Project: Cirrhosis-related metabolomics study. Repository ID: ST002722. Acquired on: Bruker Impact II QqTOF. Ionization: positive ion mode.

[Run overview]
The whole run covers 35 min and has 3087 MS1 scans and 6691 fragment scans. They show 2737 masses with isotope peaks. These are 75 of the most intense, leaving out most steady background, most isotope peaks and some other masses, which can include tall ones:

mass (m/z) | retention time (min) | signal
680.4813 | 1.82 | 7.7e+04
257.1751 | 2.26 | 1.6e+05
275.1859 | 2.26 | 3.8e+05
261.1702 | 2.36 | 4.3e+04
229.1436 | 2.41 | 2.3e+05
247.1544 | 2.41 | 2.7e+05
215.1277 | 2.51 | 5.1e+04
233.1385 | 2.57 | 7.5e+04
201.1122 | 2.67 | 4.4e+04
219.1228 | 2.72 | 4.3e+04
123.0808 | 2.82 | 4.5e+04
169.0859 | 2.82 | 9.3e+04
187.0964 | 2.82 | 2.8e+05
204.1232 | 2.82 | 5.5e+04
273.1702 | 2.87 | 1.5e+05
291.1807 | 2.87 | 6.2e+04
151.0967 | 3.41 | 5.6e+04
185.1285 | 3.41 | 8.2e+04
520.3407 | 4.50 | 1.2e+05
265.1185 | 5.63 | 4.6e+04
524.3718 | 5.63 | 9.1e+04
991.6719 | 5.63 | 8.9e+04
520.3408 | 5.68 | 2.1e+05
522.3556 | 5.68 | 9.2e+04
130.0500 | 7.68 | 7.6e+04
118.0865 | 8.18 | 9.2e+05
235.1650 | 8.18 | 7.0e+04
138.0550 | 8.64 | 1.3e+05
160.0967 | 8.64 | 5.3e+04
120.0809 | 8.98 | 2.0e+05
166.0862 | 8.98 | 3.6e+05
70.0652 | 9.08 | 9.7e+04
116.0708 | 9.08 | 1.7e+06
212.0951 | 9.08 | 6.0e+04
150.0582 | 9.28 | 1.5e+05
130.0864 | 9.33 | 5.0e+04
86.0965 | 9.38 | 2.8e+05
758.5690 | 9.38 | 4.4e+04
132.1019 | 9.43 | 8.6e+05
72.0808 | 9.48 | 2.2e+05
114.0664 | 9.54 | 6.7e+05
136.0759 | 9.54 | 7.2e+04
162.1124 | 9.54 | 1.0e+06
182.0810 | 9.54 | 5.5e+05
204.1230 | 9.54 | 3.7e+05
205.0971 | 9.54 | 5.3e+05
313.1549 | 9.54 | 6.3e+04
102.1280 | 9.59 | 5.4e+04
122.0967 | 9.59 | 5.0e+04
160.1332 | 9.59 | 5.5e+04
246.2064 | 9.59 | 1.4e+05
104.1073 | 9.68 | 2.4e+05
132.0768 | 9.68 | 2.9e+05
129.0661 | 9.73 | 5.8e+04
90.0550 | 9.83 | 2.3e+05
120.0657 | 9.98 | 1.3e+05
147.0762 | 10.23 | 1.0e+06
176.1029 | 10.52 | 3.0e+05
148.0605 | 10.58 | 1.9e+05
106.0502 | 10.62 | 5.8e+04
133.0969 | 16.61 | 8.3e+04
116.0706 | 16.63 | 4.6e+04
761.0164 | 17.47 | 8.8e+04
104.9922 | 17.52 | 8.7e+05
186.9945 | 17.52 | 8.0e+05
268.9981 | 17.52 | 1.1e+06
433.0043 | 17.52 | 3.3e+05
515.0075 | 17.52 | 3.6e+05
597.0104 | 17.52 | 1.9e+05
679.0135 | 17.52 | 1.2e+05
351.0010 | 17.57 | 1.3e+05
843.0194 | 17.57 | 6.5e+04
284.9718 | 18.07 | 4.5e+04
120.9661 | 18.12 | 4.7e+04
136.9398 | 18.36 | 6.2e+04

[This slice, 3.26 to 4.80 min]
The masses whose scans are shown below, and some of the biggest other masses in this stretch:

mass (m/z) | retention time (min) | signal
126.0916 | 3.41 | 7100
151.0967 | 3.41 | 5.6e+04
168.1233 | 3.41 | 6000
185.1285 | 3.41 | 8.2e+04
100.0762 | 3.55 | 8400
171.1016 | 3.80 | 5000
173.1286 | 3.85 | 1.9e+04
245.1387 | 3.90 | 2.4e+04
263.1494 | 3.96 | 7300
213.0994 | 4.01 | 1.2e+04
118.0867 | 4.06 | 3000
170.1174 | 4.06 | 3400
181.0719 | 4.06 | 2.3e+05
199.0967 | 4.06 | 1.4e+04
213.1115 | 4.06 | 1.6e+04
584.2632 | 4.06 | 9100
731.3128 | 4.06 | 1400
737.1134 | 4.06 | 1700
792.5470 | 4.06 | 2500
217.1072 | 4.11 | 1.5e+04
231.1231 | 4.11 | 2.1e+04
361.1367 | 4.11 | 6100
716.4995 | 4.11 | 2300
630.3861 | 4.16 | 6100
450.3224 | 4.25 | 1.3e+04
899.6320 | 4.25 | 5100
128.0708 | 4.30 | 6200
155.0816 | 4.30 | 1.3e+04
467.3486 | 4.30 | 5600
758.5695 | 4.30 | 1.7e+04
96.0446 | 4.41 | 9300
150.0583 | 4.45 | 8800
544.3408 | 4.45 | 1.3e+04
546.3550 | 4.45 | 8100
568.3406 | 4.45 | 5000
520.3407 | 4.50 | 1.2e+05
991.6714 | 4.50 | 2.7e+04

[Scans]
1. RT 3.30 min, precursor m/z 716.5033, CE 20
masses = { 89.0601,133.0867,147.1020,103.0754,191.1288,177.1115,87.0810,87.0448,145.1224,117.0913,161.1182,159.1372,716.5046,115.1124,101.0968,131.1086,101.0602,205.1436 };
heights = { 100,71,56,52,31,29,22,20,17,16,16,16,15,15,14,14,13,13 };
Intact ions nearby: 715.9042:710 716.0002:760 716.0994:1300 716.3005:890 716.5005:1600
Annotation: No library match. No confident formula. Small ions: 89.0601 C4H9O2+, 87.0448 C4H7O2+. Often a marker: 89.0601 (polyethylene glycol unit); isomers are possible. The spectrum may be mixed.

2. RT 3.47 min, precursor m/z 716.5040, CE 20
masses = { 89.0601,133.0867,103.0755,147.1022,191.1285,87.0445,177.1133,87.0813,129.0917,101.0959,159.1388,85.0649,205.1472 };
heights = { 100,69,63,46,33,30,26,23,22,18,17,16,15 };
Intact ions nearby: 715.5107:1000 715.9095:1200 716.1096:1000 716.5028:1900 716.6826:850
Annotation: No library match. No confident formula. Small ions: 89.0601 C4H9O2+, 87.0813 C5H11O+, 87.0445 C4H7O2+. Often a marker: 89.0601 (polyethylene glycol unit); isomers are possible. The spectrum may be mixed.

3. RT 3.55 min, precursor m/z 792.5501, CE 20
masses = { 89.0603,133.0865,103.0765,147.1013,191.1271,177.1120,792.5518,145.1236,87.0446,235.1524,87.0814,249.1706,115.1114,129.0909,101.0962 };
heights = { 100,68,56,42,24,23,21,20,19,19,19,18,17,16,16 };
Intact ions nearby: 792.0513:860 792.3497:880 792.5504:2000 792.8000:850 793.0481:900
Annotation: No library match. No confident formula. Small ions: 145.1236 C8H17O2+, 103.0765 C5H11O2+, 89.0603 C4H9O2+, 87.0814 C5H11O+, 87.0446 C4H7O2+. Often a marker: 89.0603 (polyethylene glycol unit); isomers are possible. The spectrum may be mixed.

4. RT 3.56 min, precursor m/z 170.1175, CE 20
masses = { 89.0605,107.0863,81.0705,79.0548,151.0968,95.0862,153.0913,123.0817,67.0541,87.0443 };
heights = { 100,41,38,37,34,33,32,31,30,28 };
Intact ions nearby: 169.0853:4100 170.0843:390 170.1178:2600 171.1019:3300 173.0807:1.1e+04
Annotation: The ion is C9H16NO2+.
Annotated peaks: 67.0541: C5H7+; 79.0548: C6H7+; 81.0705: C6H9+; 87.0443: C4H7O2+; 95.0862: C7H11+; 107.0863: C8H11+; 123.0817: C8H11O+; 153.0913: C9H13O2+

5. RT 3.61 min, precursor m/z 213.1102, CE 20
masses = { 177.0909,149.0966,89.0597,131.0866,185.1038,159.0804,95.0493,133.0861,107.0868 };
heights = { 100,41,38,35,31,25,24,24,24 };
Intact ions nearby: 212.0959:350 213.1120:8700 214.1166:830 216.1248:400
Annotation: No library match. No confident formula. Small ions: 89.0597 C4H9O2+. Often a marker: 89.0597 (polyethylene glycol unit); isomers are possible.

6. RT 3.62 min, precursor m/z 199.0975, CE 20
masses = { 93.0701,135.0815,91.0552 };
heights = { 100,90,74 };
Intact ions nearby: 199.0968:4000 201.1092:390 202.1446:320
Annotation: C10H15O4+; most likely C10H14O4 as [M+H]+. No structure assigned. This scan alone may not settle the call.
Annotated peaks: 91.0552: C7H7+; 93.0701: C7H9+; 135.0815: C9H11O+

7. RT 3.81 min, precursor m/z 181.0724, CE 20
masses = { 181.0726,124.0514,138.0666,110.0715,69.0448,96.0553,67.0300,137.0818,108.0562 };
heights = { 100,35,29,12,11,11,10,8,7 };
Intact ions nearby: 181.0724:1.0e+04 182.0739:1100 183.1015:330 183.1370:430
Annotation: [M+H]+ of C7H8N4O2; a weak lead is Theobromine, Cn1cnc2c1c(=O)[nH]c(=O)n2C or something close to it.
Annotated peaks: 67.0300: C3H3N2+; 69.0448: C3H5N2+; 96.0553: C4H6N3+; 108.0562: C5H6N3+; 110.0715: C5H8N3+; 124.0514: C5H6N3O+; 137.0818: C6H9N4+; 138.0666: C6H8N3O+; 181.0726: precursor
Possible structures for C7H8N4O2 [M+H]+ (probability): Theobromine, Cn1cnc2c1c(=O)[nH]c(=O)n2C, p=0.28; 3,7-dimethyl-9H-purine-6,8-dione, Cn1cnc(=O)c2c1[nH]c(=O)n2C, p=0.13; 1,6-dimethylimidazo[1,2-a][1,3,5]triazine-2,4-dione, Cc1cnc2n(C)c(=O)[nH]c(=O)n12, p=0.09; 1,7-dimethyl-9H-purine-6,8-dione, Cn1cnc2[nH]c(=O)n(C)c2c1=O, p=0.06; Cn1c(O)nc2c1cnc(=O)n2C (in silico), p=0.06; none of these, p=0.38

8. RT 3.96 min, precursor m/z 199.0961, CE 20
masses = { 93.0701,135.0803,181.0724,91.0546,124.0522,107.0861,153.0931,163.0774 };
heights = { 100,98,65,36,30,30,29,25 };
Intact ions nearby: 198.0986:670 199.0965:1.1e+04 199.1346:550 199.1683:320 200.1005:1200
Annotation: The ion is C10H15O4+. May be an in-source fragment.
Annotated peaks: 91.0546: C7H7+; 93.0701: C7H9+; 107.0861: C8H11+; 124.0522: C7H8O2+•; 135.0803: C9H11O+

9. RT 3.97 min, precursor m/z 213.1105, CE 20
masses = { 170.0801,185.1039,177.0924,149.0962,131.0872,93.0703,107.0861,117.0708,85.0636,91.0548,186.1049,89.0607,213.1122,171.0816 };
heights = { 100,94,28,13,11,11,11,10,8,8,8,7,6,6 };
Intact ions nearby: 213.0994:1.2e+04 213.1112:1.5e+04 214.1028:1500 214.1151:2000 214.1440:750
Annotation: Tentative composition C11H17O4+. This ion alone may not settle the call. Some main peaks are unassigned, so the spectrum may be mixed.

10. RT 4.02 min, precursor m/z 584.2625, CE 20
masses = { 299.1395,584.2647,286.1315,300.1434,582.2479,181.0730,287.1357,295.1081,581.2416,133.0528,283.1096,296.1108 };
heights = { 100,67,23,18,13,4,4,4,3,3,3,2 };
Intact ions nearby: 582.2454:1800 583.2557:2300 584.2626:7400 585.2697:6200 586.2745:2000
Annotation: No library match. No confident formula.

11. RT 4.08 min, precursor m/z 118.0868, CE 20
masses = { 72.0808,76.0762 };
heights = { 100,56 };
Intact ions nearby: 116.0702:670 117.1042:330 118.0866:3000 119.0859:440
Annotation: The ion is C5H12NO2+.
Annotated peaks: 72.0808: C4H10N+; 76.0762: C3H10NO+

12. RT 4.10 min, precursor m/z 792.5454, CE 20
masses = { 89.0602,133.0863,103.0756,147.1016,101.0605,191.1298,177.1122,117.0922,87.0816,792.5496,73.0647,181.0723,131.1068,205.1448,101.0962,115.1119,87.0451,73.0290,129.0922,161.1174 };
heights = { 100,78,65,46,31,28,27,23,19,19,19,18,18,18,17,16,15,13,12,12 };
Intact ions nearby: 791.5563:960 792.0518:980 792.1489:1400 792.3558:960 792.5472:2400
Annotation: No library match. No confident formula. Small ions: 129.0922 C7H13O2+, 117.0922 C6H13O2+, 89.0602 C4H9O2+, 87.0816 C5H11O+, 87.0451 C4H7O2+, 73.0290 C3H5O2+. Often a marker: 89.0602 (polyethylene glycol unit); isomers are possible. The spectrum may be mixed.

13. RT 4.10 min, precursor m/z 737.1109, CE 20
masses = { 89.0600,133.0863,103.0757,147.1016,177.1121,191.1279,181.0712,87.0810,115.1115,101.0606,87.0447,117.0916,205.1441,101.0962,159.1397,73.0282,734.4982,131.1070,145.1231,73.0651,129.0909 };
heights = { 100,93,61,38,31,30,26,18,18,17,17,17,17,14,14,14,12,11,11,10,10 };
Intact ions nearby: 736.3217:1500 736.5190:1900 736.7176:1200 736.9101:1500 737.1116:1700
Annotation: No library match. No confident formula. Small ions: 101.0606 C5H9O2+, 89.0600 C4H9O2+, 87.0447 C4H7O2+, 73.0282 C3H5O2+. Often a marker: 89.0600 (polyethylene glycol unit); isomers are possible. The spectrum may be mixed.

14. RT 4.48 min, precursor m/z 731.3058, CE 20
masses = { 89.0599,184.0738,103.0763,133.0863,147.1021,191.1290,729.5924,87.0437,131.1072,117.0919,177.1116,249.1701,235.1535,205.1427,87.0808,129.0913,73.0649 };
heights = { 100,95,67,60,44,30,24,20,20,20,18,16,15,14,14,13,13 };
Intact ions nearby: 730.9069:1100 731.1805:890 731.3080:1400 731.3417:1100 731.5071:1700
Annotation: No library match. Candidate ion formulas, none certain: C41H47O12+, score 0.17. Small ions: 117.0919 C6H13O2+, 103.0763 C5H11O2+, 89.0599 C4H9O2+, 87.0437 C4H7O2+. Often a marker: 89.0599 (polyethylene glycol unit); isomers are possible. The spectrum may be mixed.

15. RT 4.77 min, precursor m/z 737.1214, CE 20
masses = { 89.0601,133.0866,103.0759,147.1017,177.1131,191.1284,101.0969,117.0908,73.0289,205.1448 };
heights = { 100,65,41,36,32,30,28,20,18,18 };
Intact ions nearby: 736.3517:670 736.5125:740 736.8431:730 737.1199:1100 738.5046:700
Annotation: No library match. Candidate ion formulas, none certain: C31H29O21+, score 0.48. Small ions: 89.0601 C4H9O2+, 73.0289 C3H5O2+. Often a marker: 89.0601 (polyethylene glycol unit); isomers are possible. The spectrum may be mixed.

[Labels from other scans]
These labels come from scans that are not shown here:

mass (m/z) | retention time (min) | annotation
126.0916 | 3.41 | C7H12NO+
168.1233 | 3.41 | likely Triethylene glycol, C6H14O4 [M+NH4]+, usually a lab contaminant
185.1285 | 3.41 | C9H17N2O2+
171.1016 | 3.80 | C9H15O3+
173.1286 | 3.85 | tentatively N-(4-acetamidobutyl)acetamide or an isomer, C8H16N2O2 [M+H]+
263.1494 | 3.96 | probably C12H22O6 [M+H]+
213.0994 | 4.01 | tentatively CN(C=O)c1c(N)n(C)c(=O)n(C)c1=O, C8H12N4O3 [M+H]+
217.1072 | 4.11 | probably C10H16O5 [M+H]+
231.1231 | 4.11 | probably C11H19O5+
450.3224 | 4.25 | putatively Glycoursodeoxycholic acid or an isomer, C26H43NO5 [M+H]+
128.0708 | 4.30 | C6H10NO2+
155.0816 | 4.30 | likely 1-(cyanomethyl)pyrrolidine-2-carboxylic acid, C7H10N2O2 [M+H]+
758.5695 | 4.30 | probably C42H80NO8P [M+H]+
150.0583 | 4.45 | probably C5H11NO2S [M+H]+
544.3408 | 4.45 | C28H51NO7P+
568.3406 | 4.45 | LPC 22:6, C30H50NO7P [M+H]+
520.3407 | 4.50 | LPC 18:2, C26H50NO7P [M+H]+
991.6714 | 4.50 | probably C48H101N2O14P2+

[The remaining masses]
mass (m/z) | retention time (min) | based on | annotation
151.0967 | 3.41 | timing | probably [M+H]+ of the molecule that gives 168.1233 (likely Triethylene glycol), usually a lab contaminant
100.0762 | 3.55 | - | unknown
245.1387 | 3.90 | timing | probably [M+H-H2O]+ of the molecule that gives 263.1494 (C12H22O6)
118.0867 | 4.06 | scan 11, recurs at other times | C5H12NO2+ (perhaps background, or a peak's tail)
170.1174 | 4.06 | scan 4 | C9H16NO2+
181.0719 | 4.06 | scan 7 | tentatively Theobromine or an isomer, C7H8N4O2 [M+H]+
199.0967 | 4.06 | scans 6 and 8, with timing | probably [M+H-H2O]+ of the molecule that gives 217.1072 (C10H16O5)
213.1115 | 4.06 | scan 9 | tentatively C11H17O4+ (the spectrum may be mixed)
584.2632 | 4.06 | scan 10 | unknown
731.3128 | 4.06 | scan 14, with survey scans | probably an isotope peak of 730.9866
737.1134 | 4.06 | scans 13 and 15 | unknown
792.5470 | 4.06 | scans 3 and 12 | unknown
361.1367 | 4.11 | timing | probably [2M+H]+ of the molecule that gives 181.0719 (tentatively Theobromine or an isomer)
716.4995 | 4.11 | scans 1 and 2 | unknown
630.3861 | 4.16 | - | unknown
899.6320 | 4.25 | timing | probably [2M+H]+ of the molecule that gives 450.3224 (putatively Glycoursodeoxycholic acid or an isomer)
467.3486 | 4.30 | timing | probably [M+NH4]+ of the molecule that gives 450.3224 (putatively Glycoursodeoxycholic acid or an isomer)
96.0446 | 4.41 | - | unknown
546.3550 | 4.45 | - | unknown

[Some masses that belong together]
- At 3.41 min, 2 masses probably come from one molecule, likely Triethylene glycol (C6H14O4), usually a lab contaminant: 168.1233 [M+NH4]+ and 151.0967 [M+H]+.
- At 3.96 min, 2 masses probably come from one molecule, C12H22O6: 263.1494 [M+H]+ and 245.1387 [M+H-H2O]+.
- At 4.06 min, 2 masses probably come from one molecule, tentatively Theobromine or an isomer (C7H8N4O2): 181.0719 [M+H]+ and 361.1367 [2M+H]+.
- At 4.11 min, 2 masses probably come from one molecule, C10H16O5: 217.1072 [M+H]+ and 199.0967 [M+H-H2O]+.
- At 4.25 min, 3 masses probably come from one molecule, putatively Glycoursodeoxycholic acid or an isomer (C26H43NO5): 450.3224 [M+H]+, 467.3486 [M+NH4]+ and 899.6320 [2M+H]+.